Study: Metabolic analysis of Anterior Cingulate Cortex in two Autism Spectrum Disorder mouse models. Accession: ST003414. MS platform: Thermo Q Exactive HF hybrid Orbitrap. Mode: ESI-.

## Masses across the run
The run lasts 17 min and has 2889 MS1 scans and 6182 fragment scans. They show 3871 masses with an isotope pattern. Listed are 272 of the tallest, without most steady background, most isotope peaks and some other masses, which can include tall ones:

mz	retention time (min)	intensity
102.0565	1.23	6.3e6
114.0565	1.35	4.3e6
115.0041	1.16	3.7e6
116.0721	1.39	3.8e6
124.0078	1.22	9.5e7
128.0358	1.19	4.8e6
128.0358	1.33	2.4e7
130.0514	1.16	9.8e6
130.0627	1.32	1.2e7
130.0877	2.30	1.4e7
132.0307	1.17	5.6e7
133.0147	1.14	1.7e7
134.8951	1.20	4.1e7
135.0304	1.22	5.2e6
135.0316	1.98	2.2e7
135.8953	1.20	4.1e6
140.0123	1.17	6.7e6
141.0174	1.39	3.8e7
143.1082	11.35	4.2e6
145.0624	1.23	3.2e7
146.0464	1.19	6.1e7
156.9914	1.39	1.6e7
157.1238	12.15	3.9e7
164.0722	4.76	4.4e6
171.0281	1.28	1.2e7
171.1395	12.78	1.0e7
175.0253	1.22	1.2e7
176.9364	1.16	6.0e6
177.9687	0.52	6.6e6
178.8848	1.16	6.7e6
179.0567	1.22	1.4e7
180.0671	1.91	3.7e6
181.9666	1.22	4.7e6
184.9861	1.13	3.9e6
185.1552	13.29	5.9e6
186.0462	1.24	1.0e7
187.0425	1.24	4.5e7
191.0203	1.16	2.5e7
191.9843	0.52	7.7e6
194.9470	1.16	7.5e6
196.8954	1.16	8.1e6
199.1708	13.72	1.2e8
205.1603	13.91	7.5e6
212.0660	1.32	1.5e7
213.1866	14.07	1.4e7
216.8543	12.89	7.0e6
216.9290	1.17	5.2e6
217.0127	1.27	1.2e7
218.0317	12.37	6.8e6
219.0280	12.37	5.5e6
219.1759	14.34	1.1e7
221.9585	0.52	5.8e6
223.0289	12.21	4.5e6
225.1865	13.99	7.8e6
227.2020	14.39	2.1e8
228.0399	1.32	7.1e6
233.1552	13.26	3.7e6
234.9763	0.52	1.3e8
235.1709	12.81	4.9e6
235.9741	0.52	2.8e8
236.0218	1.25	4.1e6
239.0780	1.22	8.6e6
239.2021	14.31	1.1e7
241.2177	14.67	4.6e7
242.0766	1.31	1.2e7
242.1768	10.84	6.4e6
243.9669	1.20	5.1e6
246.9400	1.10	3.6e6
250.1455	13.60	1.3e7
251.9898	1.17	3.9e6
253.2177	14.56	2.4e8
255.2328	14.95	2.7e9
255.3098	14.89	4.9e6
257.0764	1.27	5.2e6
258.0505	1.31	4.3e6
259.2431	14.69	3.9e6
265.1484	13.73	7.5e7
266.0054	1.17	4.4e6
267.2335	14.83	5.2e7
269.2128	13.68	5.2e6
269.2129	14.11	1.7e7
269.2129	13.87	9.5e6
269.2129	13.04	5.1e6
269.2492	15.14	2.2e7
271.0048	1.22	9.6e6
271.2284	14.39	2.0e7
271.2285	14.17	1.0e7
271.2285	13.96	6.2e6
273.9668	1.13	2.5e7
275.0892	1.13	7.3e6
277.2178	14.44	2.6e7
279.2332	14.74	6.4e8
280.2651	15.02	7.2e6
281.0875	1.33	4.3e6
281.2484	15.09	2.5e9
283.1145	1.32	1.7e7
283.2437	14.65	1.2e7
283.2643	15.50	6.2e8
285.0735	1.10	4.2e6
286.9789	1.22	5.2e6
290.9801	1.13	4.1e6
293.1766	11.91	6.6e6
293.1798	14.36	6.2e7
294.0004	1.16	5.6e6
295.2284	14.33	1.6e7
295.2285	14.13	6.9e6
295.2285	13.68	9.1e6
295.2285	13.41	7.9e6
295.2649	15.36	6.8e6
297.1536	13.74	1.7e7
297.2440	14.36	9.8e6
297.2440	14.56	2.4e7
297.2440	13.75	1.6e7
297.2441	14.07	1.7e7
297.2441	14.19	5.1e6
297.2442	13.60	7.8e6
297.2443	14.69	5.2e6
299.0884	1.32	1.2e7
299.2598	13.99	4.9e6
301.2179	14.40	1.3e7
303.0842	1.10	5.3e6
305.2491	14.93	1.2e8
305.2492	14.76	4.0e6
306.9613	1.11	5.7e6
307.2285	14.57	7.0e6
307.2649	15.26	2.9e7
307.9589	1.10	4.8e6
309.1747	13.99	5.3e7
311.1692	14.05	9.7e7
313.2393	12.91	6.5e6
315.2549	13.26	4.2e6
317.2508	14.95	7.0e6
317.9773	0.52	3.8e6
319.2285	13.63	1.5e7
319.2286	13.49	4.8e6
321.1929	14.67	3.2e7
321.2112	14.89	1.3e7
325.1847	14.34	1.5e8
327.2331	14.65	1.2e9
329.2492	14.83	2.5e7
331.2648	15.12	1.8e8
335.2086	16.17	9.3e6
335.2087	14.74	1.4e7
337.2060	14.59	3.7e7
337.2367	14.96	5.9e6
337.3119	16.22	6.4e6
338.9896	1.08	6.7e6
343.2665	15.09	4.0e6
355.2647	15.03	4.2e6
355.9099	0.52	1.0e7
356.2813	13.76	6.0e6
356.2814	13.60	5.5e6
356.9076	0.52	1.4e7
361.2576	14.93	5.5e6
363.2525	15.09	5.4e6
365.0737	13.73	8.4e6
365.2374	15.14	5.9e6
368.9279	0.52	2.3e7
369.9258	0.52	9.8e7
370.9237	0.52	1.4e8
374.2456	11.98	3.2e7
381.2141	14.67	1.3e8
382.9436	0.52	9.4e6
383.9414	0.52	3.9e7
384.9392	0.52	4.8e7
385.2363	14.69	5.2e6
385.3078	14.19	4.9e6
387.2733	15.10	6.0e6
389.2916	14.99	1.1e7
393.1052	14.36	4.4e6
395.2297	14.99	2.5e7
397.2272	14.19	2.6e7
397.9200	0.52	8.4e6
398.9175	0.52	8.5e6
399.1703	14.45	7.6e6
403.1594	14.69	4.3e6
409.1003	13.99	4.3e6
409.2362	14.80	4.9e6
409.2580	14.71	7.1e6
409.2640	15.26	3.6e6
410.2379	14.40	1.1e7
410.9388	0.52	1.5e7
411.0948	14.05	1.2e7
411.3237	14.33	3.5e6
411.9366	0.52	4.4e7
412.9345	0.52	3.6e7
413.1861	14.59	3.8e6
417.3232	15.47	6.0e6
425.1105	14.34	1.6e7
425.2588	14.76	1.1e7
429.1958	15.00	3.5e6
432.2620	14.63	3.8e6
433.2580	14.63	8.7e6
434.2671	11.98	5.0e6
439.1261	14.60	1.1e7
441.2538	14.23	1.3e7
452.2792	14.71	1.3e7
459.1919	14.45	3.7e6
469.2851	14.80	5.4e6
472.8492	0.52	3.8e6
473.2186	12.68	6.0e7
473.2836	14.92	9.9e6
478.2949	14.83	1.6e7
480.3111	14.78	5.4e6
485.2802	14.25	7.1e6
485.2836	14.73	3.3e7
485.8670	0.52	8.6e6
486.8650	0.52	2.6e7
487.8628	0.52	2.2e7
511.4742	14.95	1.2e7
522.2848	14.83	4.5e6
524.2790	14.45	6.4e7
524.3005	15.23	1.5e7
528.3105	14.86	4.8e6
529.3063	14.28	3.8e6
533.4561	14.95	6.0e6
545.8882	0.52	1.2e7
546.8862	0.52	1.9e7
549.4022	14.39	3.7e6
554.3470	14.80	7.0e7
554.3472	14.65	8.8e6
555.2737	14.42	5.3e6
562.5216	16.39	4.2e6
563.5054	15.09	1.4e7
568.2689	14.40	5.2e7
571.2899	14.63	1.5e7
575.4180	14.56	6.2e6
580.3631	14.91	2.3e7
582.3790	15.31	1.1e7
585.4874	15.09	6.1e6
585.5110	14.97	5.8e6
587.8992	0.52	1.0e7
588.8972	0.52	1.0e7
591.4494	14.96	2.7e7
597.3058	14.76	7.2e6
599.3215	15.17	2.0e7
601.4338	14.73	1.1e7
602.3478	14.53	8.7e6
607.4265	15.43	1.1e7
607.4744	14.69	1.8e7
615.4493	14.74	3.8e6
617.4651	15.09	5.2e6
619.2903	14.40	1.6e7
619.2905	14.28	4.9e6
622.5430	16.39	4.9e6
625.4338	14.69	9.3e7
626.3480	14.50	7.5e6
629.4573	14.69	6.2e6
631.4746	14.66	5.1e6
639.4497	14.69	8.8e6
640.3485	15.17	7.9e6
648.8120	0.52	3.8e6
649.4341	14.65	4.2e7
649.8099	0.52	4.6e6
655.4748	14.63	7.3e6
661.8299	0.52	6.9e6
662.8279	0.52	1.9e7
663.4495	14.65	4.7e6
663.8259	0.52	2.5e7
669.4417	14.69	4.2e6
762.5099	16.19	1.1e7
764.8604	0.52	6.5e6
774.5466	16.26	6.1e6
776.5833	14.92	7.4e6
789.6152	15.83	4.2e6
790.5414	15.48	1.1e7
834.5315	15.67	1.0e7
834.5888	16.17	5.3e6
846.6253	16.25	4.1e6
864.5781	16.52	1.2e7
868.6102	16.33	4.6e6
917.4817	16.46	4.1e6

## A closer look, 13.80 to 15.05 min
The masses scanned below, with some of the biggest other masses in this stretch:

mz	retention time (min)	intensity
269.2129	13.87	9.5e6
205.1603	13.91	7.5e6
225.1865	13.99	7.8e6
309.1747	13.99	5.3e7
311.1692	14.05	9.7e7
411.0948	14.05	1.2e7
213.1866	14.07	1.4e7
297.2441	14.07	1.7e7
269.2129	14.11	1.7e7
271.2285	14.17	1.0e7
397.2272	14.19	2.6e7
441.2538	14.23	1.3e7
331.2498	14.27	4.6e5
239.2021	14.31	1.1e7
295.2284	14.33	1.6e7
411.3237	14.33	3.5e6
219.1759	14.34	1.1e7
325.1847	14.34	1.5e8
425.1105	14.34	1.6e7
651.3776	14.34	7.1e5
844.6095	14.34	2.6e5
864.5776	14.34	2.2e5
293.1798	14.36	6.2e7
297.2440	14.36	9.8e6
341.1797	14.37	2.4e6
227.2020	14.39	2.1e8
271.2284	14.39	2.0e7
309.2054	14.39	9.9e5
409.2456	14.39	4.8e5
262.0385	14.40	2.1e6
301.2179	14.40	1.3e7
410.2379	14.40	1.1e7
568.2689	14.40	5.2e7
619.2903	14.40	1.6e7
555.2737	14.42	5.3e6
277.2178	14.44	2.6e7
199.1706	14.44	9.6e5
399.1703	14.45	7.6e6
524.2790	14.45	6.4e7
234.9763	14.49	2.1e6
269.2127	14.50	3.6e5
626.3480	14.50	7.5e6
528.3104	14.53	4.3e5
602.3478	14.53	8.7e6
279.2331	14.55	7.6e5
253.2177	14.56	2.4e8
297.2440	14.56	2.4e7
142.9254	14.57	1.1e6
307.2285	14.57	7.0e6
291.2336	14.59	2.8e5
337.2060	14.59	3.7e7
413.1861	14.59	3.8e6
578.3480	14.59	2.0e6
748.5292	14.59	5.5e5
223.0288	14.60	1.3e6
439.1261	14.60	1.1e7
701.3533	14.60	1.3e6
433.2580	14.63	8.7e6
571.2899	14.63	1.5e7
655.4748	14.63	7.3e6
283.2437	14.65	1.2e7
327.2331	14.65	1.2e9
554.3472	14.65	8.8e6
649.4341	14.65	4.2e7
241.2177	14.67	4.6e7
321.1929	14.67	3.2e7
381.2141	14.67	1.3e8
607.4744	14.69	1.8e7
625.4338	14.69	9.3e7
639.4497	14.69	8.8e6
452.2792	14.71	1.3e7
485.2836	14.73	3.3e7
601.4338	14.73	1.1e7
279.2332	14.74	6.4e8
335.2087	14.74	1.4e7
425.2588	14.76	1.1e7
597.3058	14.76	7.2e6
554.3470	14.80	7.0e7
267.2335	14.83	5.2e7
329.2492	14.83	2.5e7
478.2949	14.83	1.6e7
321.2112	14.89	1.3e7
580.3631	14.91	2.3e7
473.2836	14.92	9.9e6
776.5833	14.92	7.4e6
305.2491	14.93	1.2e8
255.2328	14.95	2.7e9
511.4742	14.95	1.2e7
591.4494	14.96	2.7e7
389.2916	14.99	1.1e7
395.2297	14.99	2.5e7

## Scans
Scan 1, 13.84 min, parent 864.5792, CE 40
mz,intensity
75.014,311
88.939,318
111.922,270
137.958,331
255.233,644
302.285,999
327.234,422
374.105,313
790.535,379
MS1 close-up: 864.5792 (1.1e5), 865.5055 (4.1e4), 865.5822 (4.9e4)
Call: Fragment formulas: 327.234 C22H31O2-, 302.285 C21H36N-, 255.233 C16H31O2-. Likely formula C47H82NO8P ([M+HCOO]-, ion C48H83NO10P-). Estimated probability 0.80. Likely class: Glycerophospholipids.

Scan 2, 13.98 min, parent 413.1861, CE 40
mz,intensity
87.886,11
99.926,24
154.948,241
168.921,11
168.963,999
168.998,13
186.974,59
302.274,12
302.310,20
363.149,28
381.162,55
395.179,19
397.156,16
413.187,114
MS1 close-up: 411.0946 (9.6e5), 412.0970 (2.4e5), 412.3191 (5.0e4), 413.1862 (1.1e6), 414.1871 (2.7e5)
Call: Tentative formulas, best first: C17H33O9S-, score 0.42. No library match.

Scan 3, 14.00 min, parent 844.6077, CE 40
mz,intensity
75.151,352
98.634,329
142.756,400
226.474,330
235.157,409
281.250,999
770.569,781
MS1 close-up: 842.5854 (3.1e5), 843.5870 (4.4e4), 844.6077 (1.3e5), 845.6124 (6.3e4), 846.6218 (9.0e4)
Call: Best ion formula, uncertain: C46H87NO10P-. This scan alone may not settle the call.

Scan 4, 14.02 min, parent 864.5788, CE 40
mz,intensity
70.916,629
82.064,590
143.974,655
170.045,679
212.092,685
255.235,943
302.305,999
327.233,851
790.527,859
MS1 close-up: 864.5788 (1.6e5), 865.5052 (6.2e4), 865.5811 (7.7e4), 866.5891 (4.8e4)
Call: Best ion formula, uncertain: C48H83NO10P-.

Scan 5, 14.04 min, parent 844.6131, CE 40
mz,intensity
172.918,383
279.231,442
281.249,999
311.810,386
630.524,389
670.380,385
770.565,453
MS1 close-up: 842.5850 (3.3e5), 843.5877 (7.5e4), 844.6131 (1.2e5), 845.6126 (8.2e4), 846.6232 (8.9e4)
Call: The ion is C46H87NO10P-. This scan alone may not settle the call.

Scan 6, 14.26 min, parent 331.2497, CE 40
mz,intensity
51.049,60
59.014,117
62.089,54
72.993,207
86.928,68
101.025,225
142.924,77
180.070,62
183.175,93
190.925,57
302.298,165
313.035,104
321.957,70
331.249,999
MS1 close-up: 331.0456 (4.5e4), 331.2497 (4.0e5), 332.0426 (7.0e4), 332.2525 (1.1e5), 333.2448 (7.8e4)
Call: Best ion formula, uncertain: C18H35O5-. This scan alone may not settle the call.

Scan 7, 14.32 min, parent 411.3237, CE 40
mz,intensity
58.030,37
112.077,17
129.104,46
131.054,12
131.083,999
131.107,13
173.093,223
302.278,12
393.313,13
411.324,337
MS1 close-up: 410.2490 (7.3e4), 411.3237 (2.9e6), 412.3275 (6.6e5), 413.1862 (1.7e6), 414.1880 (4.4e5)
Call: Assigned product ions: 173.093 C7H13N2O3-, 131.083 C5H11N2O2-, 129.104 C6H13N2O-. Likely formula C23H44N2O4 ([M-H]-, ion C23H43N2O4-). Estimated probability 0.99. Likely class: Carboxylic acids and derivatives.

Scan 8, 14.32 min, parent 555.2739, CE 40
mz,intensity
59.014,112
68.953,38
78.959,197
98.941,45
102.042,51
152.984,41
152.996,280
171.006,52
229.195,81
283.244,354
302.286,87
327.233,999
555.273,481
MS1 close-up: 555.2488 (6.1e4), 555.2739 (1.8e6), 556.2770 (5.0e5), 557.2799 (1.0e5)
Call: Fragments: 327.233 C22H31O2-, 283.244 C21H31-, 152.996 C3H6O5P-, 78.959 O3P-. [M-H]- of C28H45O9P. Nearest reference: LPG 22:6; the fit is partial. Double-bond position and branching are not determined.

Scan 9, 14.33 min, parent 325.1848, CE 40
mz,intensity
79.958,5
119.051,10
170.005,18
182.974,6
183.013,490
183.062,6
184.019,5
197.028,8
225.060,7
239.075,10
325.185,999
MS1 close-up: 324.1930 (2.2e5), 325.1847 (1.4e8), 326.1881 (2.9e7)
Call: The ion is C18H29O3S-. Estimated probability 1.00. Likely class: Benzene and substituted derivatives.

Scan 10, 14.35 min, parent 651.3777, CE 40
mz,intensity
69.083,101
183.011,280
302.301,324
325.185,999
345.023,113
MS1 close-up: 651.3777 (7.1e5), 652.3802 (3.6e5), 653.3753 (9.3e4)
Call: The ion is C36H59O6S2-. Estimated probability 0.91. Likely class: Benzene and substituted derivatives. This ion alone may not settle the call.

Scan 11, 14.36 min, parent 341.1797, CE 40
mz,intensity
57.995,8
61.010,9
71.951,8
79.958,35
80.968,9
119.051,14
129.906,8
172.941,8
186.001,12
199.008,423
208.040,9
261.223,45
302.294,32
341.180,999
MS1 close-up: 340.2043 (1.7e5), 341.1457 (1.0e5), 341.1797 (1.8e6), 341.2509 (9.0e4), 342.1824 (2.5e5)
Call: Fragments: 261.223 C18H29O-, 199.008 C8H7O4S-. The ion is C18H29O4S-. Estimated probability 1.00.

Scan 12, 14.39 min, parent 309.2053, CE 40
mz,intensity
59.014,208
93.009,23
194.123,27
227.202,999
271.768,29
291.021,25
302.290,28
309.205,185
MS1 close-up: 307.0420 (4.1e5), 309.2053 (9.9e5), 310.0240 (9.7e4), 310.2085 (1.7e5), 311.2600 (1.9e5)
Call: Likely formula C15H30O2 ([M-H+HCOONa]-, ion C16H30NaO4-). This ion alone may not settle the call. Estimated probability 0.91.

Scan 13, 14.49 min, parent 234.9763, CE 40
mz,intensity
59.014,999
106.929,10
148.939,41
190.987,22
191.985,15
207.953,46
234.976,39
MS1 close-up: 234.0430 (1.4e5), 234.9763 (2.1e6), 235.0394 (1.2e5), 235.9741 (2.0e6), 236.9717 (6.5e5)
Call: Tentative formulas, best first: C6H4ClN2O6-, score 0.11. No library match.

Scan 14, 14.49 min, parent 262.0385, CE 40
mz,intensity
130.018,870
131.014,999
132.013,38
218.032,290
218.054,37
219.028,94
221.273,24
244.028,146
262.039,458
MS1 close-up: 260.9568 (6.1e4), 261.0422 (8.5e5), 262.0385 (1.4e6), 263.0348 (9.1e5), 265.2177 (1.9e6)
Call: Likely metal adduct ion. Estimated probability 0.60.

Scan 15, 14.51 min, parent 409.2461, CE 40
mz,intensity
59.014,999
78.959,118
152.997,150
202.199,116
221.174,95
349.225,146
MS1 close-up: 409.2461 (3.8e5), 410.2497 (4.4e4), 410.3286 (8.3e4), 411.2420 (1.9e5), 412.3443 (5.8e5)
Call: Precursor loses C2H4O2 to 349.225. Best ion formula, uncertain: C19H37O9-. This scan alone may not settle the call. Estimated probability 0.70.

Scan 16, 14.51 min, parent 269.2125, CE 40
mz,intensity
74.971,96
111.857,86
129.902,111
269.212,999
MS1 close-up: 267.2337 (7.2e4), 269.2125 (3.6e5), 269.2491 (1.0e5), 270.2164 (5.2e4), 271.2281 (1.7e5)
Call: The ion is C16H29O3-. This scan alone may not settle the call.

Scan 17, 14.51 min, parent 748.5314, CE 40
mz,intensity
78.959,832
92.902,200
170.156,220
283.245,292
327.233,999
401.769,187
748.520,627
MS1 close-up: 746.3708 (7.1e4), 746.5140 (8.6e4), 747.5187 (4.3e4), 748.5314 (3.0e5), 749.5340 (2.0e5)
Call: Fragment formulas: 327.233 C22H31O2-, 78.959 O3P-. Likely formula C43H76NO7P ([M-H]-, ion C43H75NO7P-). Estimated probability 0.97. Likely class: Glycerophospholipids.

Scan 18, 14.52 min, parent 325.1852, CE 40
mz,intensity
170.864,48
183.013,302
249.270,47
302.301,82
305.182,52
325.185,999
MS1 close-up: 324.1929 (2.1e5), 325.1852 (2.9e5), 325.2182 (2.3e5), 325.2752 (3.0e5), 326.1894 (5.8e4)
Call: Best ion formula, uncertain: C18H29O3S-. Estimated probability 0.52. The spectrum may be mixed.
Candidates for C18H30O3S [M-H]-, with the chance of each:
  Dodecylbenzenesulfonic acid, CCCCCCCCCCCCc1ccc(S(=O)(=O)O)cc1 (0.34)
  not listed (0.66)

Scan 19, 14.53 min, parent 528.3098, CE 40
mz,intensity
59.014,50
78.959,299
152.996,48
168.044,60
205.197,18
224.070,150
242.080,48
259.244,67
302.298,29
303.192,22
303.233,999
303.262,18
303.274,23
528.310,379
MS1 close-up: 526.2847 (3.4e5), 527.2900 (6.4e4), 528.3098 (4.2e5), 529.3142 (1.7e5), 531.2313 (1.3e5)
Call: Peaks explained: 303.233 C20H31O2-, 224.070 C7H15NO5P-, 78.959 O3P-. Likely formula C27H48NO7P ([M-H]-, ion C27H47NO7P-). Estimated probability 0.98. Likely class: Glycerophospholipids.

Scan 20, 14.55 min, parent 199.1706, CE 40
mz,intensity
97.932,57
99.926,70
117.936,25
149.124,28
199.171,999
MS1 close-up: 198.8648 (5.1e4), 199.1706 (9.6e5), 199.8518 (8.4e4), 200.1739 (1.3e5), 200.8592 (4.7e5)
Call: Best ion formula, uncertain: C12H23O2-.

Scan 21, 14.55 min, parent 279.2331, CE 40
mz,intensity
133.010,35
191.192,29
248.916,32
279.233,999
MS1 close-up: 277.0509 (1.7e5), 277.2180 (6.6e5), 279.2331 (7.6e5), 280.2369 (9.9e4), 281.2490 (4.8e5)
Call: Best ion formula, uncertain: C18H31O2-. This scan alone may not settle the call.

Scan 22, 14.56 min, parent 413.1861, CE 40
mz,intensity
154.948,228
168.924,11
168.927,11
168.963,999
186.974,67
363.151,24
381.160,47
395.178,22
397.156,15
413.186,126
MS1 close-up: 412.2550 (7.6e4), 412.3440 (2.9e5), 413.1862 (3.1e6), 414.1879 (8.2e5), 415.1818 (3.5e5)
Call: Tentative formulas, best first: C17H33O9S-, score 0.18. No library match.

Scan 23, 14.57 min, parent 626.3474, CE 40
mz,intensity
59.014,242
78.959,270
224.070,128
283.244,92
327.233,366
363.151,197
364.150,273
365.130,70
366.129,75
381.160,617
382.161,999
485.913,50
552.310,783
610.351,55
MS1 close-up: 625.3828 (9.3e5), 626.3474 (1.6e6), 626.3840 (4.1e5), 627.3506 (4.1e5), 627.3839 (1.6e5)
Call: Assigned product ions: 552.310 C29H47NO7P-, 327.233 C22H31O2-, 283.244 C21H31-, 224.070 C7H15NO5P-, 78.959 O3P-, 59.014 C2H3O2-. Best ion formula, uncertain: C32H53NO9P-.

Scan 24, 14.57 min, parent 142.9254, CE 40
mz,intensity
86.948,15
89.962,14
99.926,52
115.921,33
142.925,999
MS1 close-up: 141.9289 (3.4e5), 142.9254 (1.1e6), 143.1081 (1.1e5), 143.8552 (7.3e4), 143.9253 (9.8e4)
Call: Best ion formula, uncertain: C3BrN2-. This scan alone may not settle the call.

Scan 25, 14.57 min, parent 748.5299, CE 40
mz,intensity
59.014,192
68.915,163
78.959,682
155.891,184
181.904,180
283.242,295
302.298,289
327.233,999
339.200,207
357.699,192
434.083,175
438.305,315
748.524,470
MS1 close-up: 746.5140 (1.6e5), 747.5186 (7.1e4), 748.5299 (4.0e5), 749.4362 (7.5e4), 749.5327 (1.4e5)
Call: Fragment formulas: 327.233 C22H31O2-, 78.959 O3P-, 59.014 C2H3O2-. Tentatively the lipid PE O-38:6 (C43H76NO7P, [M-H]-). Estimated probability 0.52.

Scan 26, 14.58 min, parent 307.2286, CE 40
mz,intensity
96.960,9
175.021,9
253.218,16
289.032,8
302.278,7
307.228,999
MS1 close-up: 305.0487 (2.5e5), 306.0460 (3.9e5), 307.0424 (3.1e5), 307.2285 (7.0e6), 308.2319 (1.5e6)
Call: Best ion formula, uncertain: C19H31O3-. This ion alone may not settle the call.

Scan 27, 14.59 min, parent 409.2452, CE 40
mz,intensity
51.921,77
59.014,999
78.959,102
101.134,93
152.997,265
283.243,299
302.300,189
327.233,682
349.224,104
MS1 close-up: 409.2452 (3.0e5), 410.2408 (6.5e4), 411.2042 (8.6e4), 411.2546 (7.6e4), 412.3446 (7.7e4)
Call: Precursor loses C2H4O2 to 349.224. Best ion formula, uncertain: C19H37O9-. This scan alone may not settle the call. Some main peaks are unassigned, so the spectrum may be mixed.

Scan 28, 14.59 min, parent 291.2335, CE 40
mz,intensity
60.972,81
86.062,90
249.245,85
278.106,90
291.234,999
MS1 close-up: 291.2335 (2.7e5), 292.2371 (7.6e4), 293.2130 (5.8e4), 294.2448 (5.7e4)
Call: Best ion formula, uncertain: C19H31O2-.

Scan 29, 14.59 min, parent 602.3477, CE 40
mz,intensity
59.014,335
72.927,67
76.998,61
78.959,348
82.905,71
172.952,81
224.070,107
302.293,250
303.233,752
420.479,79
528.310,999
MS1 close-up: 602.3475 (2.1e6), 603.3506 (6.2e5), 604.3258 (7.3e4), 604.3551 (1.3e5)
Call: Assigned product ions: 528.310 C27H47NO7P-, 303.233 C20H31O2-. Probably LPC 20:4, C28H50NO7P, as [M+CH3COO]-. Estimated probability 0.76.

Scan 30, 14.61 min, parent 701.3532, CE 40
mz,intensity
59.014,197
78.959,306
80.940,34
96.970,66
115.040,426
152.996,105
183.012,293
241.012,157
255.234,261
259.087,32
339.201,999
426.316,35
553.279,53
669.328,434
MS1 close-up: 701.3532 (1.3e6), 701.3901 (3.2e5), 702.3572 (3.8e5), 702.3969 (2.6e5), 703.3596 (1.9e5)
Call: Precursor loses CH4O to 669.328. No formula scored well. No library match.

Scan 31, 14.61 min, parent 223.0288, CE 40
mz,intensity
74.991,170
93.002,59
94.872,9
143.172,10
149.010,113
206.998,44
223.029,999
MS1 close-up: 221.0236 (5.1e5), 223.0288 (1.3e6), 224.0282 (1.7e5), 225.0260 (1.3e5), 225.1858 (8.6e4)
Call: Tentative formulas, best first: C7H11O6S-, score 0.61. The first would be C7H12O6S as [M-H]-. Under C7H11O6S-: peaks explained: 206.998 C6H7O6S-, 149.010 C4H5O6-, 93.002 C2H5O2S-, 74.991 C2H3OS-. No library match.

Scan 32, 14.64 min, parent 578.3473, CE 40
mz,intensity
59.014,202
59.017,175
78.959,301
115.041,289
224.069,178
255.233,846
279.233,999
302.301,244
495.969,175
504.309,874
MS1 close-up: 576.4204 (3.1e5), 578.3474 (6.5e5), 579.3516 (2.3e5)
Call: Assigned product ions: 279.233 C18H31O2-, 255.233 C16H31O2-, 115.041 C5H7O3-, 78.959 O3P-. Probably LPC 18:2, C26H50NO7P, as [M+CH3COO]-. Estimated probability 0.80.

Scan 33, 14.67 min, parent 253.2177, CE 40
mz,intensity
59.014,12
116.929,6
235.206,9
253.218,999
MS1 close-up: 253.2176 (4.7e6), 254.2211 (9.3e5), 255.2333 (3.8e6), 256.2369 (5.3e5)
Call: Precursor loses H2O to 235.206. Best ion formula, uncertain: C16H29O2-.

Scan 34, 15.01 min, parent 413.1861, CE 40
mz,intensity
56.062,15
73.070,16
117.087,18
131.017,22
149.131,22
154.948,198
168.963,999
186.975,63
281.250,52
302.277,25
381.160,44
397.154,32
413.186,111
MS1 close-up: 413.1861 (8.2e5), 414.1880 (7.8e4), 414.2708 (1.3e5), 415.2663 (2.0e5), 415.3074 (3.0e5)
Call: Tentative formulas, best first: C17H33O9S-, score 0.15. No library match.

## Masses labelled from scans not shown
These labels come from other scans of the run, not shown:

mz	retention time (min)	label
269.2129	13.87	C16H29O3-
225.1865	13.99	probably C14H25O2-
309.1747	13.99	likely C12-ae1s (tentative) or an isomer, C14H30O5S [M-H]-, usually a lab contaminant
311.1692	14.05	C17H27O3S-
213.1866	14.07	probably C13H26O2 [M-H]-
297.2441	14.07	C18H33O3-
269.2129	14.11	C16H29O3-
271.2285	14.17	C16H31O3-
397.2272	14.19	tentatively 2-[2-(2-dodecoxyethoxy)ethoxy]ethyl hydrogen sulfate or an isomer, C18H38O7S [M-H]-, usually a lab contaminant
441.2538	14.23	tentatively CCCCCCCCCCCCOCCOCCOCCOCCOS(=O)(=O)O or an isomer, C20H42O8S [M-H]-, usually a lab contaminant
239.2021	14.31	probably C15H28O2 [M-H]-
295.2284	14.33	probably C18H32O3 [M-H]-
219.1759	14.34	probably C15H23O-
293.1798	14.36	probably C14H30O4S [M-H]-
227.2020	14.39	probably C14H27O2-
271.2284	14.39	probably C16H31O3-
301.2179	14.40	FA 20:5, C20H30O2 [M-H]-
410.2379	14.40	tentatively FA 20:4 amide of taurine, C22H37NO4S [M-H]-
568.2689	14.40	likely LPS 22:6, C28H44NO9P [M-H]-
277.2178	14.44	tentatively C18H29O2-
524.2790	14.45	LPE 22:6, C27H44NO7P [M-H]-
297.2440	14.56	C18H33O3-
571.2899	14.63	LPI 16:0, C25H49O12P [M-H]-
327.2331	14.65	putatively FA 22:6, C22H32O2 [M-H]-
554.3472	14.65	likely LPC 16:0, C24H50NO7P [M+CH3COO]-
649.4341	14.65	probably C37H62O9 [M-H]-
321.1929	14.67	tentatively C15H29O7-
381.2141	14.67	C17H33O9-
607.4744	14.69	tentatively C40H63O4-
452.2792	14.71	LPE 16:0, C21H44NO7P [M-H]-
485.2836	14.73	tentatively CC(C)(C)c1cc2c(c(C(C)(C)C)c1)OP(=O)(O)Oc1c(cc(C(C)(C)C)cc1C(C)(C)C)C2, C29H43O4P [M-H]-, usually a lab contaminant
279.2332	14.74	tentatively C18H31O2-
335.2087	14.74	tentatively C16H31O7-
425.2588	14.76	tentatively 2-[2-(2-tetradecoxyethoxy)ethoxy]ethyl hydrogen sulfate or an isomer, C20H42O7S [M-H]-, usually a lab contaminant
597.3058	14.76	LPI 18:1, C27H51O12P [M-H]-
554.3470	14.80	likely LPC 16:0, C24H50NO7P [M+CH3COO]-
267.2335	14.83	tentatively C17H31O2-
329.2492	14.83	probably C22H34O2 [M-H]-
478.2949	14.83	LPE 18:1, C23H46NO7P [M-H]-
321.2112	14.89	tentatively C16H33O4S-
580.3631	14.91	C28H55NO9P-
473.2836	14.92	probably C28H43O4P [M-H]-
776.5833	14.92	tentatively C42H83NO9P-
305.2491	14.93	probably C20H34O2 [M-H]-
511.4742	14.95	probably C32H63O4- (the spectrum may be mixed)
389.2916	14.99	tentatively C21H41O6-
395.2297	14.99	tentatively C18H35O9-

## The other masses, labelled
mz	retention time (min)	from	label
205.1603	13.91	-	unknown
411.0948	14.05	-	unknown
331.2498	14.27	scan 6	tentatively C18H35O5-
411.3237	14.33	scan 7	probably C23H44N2O4 [M-H]-
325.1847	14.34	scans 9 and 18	C18H29O3S-
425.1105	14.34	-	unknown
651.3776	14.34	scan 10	probably C36H59O6S2-
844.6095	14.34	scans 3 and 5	tentatively C46H87NO10P-
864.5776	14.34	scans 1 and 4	probably C47H82NO8P [M+HCOO]-
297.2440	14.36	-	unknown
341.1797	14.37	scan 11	C18H29O4S-
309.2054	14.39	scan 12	probably C15H30O2 [M-H+HCOONa]-
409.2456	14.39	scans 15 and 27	tentatively C19H37O9-
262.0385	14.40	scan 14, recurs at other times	probably a metal adduct ion (perhaps background, or a peak's tail)
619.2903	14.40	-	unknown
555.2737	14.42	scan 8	tentatively LPG 22:6 or an isomer, C28H45O9P [M-H]-
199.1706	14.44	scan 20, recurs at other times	tentatively C12H23O2- (perhaps background, or a peak's tail)
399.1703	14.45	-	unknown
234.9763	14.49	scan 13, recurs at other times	unknown (perhaps background, or a peak's tail)
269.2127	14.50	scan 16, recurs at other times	probably C16H29O3- (perhaps background, or a peak's tail)
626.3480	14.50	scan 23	tentatively C32H53NO9P-
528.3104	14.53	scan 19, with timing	C27H47NO7P-, probably an in-source fragment of the molecule that gives 602.3478 (likely LPC 20:4)
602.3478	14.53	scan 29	likely LPC 20:4, C28H50NO7P [M+CH3COO]-
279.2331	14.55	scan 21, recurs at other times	tentatively C18H31O2- (perhaps background, or a peak's tail)
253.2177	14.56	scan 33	tentatively C16H29O2-
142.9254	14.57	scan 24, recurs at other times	tentatively C3BrN2- (perhaps background, or a peak's tail)
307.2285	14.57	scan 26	tentatively C19H31O3-
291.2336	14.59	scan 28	tentatively C19H31O2-
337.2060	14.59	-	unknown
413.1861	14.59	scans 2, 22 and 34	unknown
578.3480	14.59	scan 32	likely LPC 18:2, C26H50NO7P [M+CH3COO]-
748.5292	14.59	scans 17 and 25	tentatively PE O-38:6, C43H76NO7P [M-H]-
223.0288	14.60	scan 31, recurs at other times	unknown (perhaps background, or a peak's tail)
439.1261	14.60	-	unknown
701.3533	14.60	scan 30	unknown
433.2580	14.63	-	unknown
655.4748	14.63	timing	probably [2M-H]- of the molecule that gives 327.2331 (putatively FA 22:6)
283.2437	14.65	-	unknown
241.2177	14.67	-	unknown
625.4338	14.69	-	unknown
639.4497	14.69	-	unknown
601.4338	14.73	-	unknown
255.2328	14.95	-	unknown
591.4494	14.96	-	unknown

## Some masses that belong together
- At 14.53 min, 2 masses probably come from one molecule, likely LPC 20:4 (C28H50NO7P): 602.3478 [M+CH3COO]- and 528.3104 fragment.
- At 14.65 min, 2 masses probably come from one molecule, putatively FA 22:6 (C22H32O2): 327.2331 [M-H]- and 655.4748 [2M-H]-.